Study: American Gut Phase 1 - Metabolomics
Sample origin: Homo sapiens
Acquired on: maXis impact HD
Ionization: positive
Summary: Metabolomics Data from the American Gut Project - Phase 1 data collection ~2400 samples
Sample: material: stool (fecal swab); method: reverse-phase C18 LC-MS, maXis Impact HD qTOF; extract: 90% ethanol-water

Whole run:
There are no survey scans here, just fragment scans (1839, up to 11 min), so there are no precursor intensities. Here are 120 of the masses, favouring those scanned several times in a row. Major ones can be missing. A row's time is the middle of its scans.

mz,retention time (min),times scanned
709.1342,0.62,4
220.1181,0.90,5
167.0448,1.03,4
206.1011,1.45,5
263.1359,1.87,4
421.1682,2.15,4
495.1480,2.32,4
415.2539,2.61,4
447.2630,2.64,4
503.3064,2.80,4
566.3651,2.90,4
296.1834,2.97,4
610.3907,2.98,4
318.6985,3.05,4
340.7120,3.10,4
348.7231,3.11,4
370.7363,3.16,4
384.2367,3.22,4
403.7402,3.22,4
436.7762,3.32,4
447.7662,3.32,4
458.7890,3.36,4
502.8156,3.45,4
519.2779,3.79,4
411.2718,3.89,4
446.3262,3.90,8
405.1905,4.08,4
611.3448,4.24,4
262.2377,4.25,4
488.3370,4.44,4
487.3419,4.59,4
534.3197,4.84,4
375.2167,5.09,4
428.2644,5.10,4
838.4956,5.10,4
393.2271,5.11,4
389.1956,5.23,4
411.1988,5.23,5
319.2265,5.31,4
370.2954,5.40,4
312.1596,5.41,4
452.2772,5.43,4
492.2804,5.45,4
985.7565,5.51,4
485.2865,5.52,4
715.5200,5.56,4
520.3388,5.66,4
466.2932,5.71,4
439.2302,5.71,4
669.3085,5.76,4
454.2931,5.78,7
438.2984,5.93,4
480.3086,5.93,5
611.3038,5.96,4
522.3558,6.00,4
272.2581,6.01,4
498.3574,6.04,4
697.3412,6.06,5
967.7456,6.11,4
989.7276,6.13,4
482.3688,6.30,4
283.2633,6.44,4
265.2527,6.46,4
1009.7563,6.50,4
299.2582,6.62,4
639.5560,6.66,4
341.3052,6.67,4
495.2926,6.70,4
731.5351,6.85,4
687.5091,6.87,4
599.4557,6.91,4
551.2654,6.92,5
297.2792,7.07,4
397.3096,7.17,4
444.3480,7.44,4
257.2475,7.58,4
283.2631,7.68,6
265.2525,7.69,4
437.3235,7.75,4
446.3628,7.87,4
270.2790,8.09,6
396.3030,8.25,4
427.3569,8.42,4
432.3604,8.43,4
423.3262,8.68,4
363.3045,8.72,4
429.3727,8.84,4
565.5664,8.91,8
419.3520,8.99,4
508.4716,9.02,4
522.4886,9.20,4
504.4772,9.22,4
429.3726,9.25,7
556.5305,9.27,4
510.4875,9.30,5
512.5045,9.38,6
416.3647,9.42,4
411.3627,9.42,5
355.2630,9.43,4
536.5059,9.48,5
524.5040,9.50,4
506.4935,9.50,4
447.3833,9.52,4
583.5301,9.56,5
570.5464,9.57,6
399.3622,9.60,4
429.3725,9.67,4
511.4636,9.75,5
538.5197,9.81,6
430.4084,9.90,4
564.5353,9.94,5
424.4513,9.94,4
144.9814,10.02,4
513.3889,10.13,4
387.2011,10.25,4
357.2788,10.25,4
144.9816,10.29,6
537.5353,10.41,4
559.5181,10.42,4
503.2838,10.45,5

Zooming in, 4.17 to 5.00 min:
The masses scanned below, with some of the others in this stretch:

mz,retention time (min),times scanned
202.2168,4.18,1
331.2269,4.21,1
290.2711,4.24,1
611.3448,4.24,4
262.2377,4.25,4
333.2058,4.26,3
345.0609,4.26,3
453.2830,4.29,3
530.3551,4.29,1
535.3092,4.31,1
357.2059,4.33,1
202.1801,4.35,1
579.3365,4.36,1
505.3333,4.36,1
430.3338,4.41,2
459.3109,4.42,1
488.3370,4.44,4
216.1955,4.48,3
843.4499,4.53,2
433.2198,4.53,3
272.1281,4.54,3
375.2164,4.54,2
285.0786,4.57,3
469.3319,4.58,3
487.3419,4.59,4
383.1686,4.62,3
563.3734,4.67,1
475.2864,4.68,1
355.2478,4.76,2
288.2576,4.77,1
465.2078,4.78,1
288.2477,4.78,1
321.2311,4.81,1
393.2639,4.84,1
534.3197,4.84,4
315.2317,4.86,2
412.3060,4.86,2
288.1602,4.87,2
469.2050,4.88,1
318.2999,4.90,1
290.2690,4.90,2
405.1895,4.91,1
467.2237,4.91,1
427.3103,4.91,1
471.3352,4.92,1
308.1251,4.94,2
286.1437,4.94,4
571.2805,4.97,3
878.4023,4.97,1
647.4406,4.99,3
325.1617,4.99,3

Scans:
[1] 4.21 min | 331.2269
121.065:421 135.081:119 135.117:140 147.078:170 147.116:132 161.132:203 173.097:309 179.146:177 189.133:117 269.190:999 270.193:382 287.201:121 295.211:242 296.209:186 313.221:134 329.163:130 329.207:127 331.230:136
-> Ion formula C21H31O3+; adduct and structure open. Class: Steroids and steroid derivatives.
Fragment ions: 121.065 C8H9O+; 135.081 C9H11O+; 135.117 C10H15+; 147.116 C11H15+; 161.132 C12H17+; 173.097 C12H13O+; 269.190 C19H25O+ loss of C2H6O2; 287.201 C19H27O2+ loss of C2H4O; 331.230 C21H31O3+ (precursor)

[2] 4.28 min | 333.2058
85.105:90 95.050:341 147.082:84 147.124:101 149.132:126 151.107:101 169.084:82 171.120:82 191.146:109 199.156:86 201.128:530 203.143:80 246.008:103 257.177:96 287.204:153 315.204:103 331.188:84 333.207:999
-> [M+H]+ of C20H28O4; best candidate, uncertain: Marrubiin, CC1CC2OC(=O)C3(C)CCCC(C)(C23)C1(O)CCc1ccoc1.

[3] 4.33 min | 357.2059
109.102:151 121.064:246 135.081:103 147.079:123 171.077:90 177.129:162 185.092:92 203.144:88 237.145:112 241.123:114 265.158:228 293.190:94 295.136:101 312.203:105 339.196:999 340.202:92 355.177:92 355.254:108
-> Ion formula C22H29O4+; adduct and structure open.
Fragment ions: 121.064 C8H9O+; 135.081 C9H11O+; 203.144 C14H19O+; 241.123 C16H17O2+; 265.158 C19H21O+ loss of C3H8O3; 293.190 C21H25O+ loss of CH2O2 + H2O; 339.196 C22H27O3+ loss of H2O

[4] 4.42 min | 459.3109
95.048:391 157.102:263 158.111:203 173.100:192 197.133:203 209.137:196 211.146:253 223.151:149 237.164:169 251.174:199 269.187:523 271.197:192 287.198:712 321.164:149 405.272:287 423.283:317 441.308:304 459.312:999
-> Best ion formula, uncertain: C28H43O5+.

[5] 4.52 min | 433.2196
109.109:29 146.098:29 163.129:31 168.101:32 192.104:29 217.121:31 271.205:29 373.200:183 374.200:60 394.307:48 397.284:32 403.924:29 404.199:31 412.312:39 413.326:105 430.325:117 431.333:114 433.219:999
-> Best ion formula, uncertain: C22H34NaO7+.

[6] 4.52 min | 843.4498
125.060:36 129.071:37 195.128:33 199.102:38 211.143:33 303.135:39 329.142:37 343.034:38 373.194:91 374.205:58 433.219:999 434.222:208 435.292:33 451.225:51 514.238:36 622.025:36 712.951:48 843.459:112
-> Ion formula C44H68NaO14+; adduct and structure open. Class: Carboxylic acids and derivatives.

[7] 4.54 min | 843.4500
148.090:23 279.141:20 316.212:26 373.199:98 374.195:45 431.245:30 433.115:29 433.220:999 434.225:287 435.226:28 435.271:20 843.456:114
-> Ion formula C44H68NaO14+; adduct and structure open. Class: Carboxylic acids and derivatives.

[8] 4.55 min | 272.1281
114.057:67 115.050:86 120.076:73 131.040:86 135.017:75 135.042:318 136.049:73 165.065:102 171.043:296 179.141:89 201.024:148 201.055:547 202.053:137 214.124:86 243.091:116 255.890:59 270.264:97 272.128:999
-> Ion formula C16H18NO3+; adduct and structure open.

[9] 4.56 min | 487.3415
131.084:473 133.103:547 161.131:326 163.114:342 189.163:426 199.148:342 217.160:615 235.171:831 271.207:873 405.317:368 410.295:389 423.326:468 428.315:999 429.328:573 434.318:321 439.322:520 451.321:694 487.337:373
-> Ion formula C30H47O5+; adduct and structure open.

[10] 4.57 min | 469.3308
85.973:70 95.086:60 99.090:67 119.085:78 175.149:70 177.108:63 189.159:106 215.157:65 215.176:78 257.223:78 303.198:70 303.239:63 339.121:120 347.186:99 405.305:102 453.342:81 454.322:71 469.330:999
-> Best ion formula, uncertain: C30H45O4+.

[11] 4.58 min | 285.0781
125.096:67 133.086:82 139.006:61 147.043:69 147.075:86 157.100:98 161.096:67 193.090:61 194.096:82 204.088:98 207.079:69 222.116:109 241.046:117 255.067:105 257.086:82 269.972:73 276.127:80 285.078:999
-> Best ion formula, uncertain: C16H14ClN2O+. This scan alone may not settle the call.

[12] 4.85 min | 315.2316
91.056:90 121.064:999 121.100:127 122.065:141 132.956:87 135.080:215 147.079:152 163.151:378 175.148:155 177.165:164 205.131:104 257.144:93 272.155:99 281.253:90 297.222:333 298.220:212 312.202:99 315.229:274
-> Ion C21H31O2+, likely [M+H]+ of C21H30O2; structure open.
Candidates for C21H30O2 [M+H]+, with the chance of each: 0.08 CCC12CCc3cc(OC)ccc3C1CCC1(C)C(O)CCC12; 0.05 3-Methoxy-19-nor-17alpha-pregna-1,3,5(10)-trien-17beta-ol, CCC1(O)CCC2C3CCc4cc(OC)ccc4C3CCC21C; 0.04 CC12C=CC(=O)C=C1CCC1C2CCC2(C)C(CCO)CCC12 (in silico); 0.83 other
Fragment ions: 121.064 C8H9O+; 121.100 C9H13+; 135.080 C9H11O+; 147.079 C10H11O+; 175.148 C13H19+; 297.222 C21H29O+ loss of H2O; 315.229 C21H31O2+ (precursor)

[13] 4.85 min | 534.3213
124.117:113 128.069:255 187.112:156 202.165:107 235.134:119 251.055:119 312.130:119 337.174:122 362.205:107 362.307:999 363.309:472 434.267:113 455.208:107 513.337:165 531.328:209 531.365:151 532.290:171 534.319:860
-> No formula scored well. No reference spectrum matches.

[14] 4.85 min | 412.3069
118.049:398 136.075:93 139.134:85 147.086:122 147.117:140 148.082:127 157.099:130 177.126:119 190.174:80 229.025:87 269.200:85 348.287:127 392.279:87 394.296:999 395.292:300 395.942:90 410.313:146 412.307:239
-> Best ion formula, uncertain: C23H42NO5+. This scan alone may not settle the call.
Fragment ions: 118.049 C4H8NO3+; 136.075 C8H10NO+; 147.117 C11H15+; 394.296 C23H40NO4+ loss of H2O; 412.307 C23H42NO5+ (precursor)

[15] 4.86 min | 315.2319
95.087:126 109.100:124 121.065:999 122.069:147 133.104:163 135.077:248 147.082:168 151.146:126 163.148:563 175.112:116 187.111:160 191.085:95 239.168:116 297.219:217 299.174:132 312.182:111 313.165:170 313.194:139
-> Ion C21H31O2+, likely [M+H]+ of C21H30O2; structure open.

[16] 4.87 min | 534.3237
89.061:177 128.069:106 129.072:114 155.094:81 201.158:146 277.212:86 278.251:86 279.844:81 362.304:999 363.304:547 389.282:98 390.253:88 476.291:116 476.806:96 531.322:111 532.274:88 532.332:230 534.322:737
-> Fragments with one fitting formula: 89.061 C4H9O2+. Commonly read as 89.061 (polyethylene glycol unit), though other structures fit. No formula scored well. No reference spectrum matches.

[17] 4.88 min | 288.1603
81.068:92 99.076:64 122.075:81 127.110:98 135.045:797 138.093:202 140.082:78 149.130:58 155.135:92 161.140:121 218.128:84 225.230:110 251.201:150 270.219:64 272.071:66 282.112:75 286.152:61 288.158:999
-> Best ion formula, uncertain: C17H22NO3+.

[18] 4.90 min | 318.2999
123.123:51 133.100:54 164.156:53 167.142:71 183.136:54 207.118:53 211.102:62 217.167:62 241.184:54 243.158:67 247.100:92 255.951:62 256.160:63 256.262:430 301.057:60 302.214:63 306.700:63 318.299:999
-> Ion formula C18H40NO3+; adduct and structure open.

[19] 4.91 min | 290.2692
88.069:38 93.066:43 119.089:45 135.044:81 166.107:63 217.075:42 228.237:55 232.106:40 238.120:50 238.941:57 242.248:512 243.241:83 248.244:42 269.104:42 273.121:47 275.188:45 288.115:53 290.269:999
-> Best ion formula, uncertain: C16H36NO3+.
Fragment ions: 242.248 C15H32NO+ loss of CH4O2; 290.269 C16H36NO3+ (precursor)

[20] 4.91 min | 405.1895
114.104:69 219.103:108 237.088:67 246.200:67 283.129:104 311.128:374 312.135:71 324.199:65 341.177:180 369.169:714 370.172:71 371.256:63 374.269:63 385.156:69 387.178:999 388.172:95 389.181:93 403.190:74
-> Best ion formula, uncertain: C22H29O7+. The call may need more than this one scan.
Fragment ions: 219.103 C13H15O3+; 311.128 C19H19O4+; 369.169 C22H25O5+ loss of 2 H2O; 387.178 C22H27O6+ loss of H2O

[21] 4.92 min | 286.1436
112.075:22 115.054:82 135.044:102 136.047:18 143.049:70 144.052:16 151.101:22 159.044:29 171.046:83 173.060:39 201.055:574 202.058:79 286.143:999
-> Piperine, C17H19NO3, [M+H]+, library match (level 2). SMILES O=C(C=CC=Cc1ccc2c(c1)OCO2)N1CCCCC1. (Alkaloids and derivatives).
Fragment ions: 115.054 C9H7+; 135.044 C8H7O2+; 143.049 C10H7O+; 159.044 C10H7O2+; 173.060 C11H9O2+ from *C=CC=Cc1ccc2c(c1)OCO2; 201.055 C12H9O3+ from *C(=O)C=CC=Cc1ccc2c(c1)OCO2; 286.143 C17H20NO3+ (precursor)

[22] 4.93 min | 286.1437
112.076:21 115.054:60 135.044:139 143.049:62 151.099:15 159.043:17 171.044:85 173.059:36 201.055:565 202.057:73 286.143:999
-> Piperine, C17H19NO3, [M+H]+, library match (level 2). SMILES O=C(C=CC=Cc1ccc2c(c1)OCO2)N1CCCCC1. Belongs to Alkaloids and derivatives.
Fragment ions: 112.076 C6H10NO+ from *C(=O)N1CCCCC1; 115.054 C9H7+; 135.044 C8H7O2+; 143.049 C10H7O+; 171.044 C11H7O2+; 173.059 C11H9O2+ from *C=CC=Cc1ccc2c(c1)OCO2; 201.055 C12H9O3+ from *C(=O)C=CC=Cc1ccc2c(c1)OCO2; 286.143 C17H20NO3+ (precursor)

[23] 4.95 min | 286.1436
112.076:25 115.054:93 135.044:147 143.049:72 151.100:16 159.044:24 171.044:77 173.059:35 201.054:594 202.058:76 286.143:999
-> [M+H]+ of Piperine (C17H19NO3); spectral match. O=C(C=CC=Cc1ccc2c(c1)OCO2)N1CCCCC1. Belongs to Alkaloids and derivatives.
Fragment ions: 112.076 C6H10NO+ from *C(=O)N1CCCCC1; 115.054 C9H7+; 135.044 C8H7O2+; 143.049 C10H7O+; 159.044 C10H7O2+; 171.044 C11H7O2+; 173.059 C11H9O2+ from *C=CC=Cc1ccc2c(c1)OCO2; 201.054 C12H9O3+ from *C(=O)C=CC=Cc1ccc2c(c1)OCO2; 286.143 C17H20NO3+ (precursor)

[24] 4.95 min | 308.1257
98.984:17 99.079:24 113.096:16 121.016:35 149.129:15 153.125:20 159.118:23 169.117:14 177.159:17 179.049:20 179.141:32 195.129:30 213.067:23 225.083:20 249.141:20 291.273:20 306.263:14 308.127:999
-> Elutes with scan 21, and together they fit one molecule, C17H19NO3, as [M+H]+ there and [M+Na]+ here. So this ion is probably C17H19NNaO3+.

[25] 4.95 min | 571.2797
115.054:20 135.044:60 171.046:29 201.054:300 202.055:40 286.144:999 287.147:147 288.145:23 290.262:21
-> Comes out with scan 21, and the two masses fit one molecule, C17H19NO3, as [M+H]+ there and [2M+H]+ here. The ion is then C34H39N2O6+.
Fragment ions: 135.044 C8H7O2+; 201.054 C12H9O3+; 286.144 C17H20NO3+

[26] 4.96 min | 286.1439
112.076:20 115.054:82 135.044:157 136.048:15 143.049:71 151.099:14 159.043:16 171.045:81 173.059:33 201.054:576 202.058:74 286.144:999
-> Putatively Piperine (C17H19NO3, [M+H]+): O=C(C=CC=Cc1ccc2c(c1)OCO2)N1CCCCC1. (Alkaloids and derivatives).
Fragment ions: 112.076 C6H10NO+ from *C(=O)N1CCCCC1; 115.054 C9H7+; 135.044 C8H7O2+; 143.049 C10H7O+; 159.043 C10H7O2+; 171.045 C11H7O2+; 173.059 C11H9O2+ from *C=CC=Cc1ccc2c(c1)OCO2; 201.054 C12H9O3+ from *C(=O)C=CC=Cc1ccc2c(c1)OCO2; 286.144 C17H20NO3+ (precursor)

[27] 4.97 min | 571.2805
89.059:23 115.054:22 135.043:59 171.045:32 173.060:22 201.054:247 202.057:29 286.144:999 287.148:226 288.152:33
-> Comes out with scan 21, and the two masses fit one molecule, C17H19NO3, as [M+H]+ there and [2M+H]+ here. That would make the ion C34H39N2O6+.
Fragment ions: 201.054 C12H9O3+; 286.144 C17H20NO3+

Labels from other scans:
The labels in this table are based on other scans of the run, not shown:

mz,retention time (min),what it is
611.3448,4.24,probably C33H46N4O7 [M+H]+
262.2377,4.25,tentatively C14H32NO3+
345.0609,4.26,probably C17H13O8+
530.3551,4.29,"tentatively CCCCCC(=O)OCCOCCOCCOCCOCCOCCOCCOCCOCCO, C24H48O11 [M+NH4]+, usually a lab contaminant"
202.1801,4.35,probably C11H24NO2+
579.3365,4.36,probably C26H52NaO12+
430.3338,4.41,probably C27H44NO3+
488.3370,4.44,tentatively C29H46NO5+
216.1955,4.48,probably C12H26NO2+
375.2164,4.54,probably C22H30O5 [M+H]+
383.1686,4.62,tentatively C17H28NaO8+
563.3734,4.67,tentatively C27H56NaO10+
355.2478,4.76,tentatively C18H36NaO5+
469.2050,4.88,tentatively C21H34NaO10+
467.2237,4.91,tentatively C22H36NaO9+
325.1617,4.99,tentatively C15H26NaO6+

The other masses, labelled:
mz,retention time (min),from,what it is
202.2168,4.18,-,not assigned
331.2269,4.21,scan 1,C21H31O3+
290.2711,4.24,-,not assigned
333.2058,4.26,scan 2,"tentatively Marrubiin, C20H28O4 [M+H]+"
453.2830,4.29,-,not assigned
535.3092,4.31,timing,"probably [M+Na]+ of the molecule that gives 530.3551 (tentatively CCCCCC(=O)OCCOCCOCCOCCOCCOCCOCCOCCOCCO), usually a lab contaminant"
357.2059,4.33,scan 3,C22H29O4+
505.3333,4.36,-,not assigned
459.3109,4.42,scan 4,tentatively C28H43O5+
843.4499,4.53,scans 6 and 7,C44H68NaO14+
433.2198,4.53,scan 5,tentatively C22H34NaO7+
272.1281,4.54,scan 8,probably C16H18NO3+
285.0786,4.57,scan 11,tentatively C16H14ClN2O+
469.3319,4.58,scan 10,tentatively C30H45O4+
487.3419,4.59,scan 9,probably C30H47O5+
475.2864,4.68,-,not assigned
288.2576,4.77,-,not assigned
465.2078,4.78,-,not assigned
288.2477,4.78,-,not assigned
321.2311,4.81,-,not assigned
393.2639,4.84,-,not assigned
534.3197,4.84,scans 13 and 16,not assigned
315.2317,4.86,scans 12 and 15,probably C21H30O2 [M+H]+
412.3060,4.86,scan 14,tentatively C23H42NO5+
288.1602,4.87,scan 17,tentatively C17H22NO3+
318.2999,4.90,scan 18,probably C18H40NO3+
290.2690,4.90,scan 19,tentatively C16H36NO3+
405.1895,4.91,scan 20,tentatively C22H29O7+
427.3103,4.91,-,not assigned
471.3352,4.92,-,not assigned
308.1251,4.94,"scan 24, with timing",probably [M+Na]+ of the molecule that gives 286.1437 (putatively Piperine)
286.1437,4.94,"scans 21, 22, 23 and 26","putatively Piperine, C17H19NO3 [M+H]+"
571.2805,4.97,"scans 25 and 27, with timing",probably [2M+H]+ of the molecule that gives 286.1437 (putatively Piperine)
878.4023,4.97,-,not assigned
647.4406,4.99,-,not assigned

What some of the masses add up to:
- At 4.29 min, 2 masses probably come from one molecule, tentatively CCCCCC(=O)OCCOCCOCCOCCOCCOCCOCCOCCOCCO (C24H48O11), usually a lab contaminant: 530.3551 [M+NH4]+ and 535.3092 [M+Na]+.
- At 4.94 min, 3 masses probably come from one molecule, putatively Piperine (C17H19NO3): 286.1437 [M+H]+, 308.1251 [M+Na]+ and 571.2805 [2M+H]+.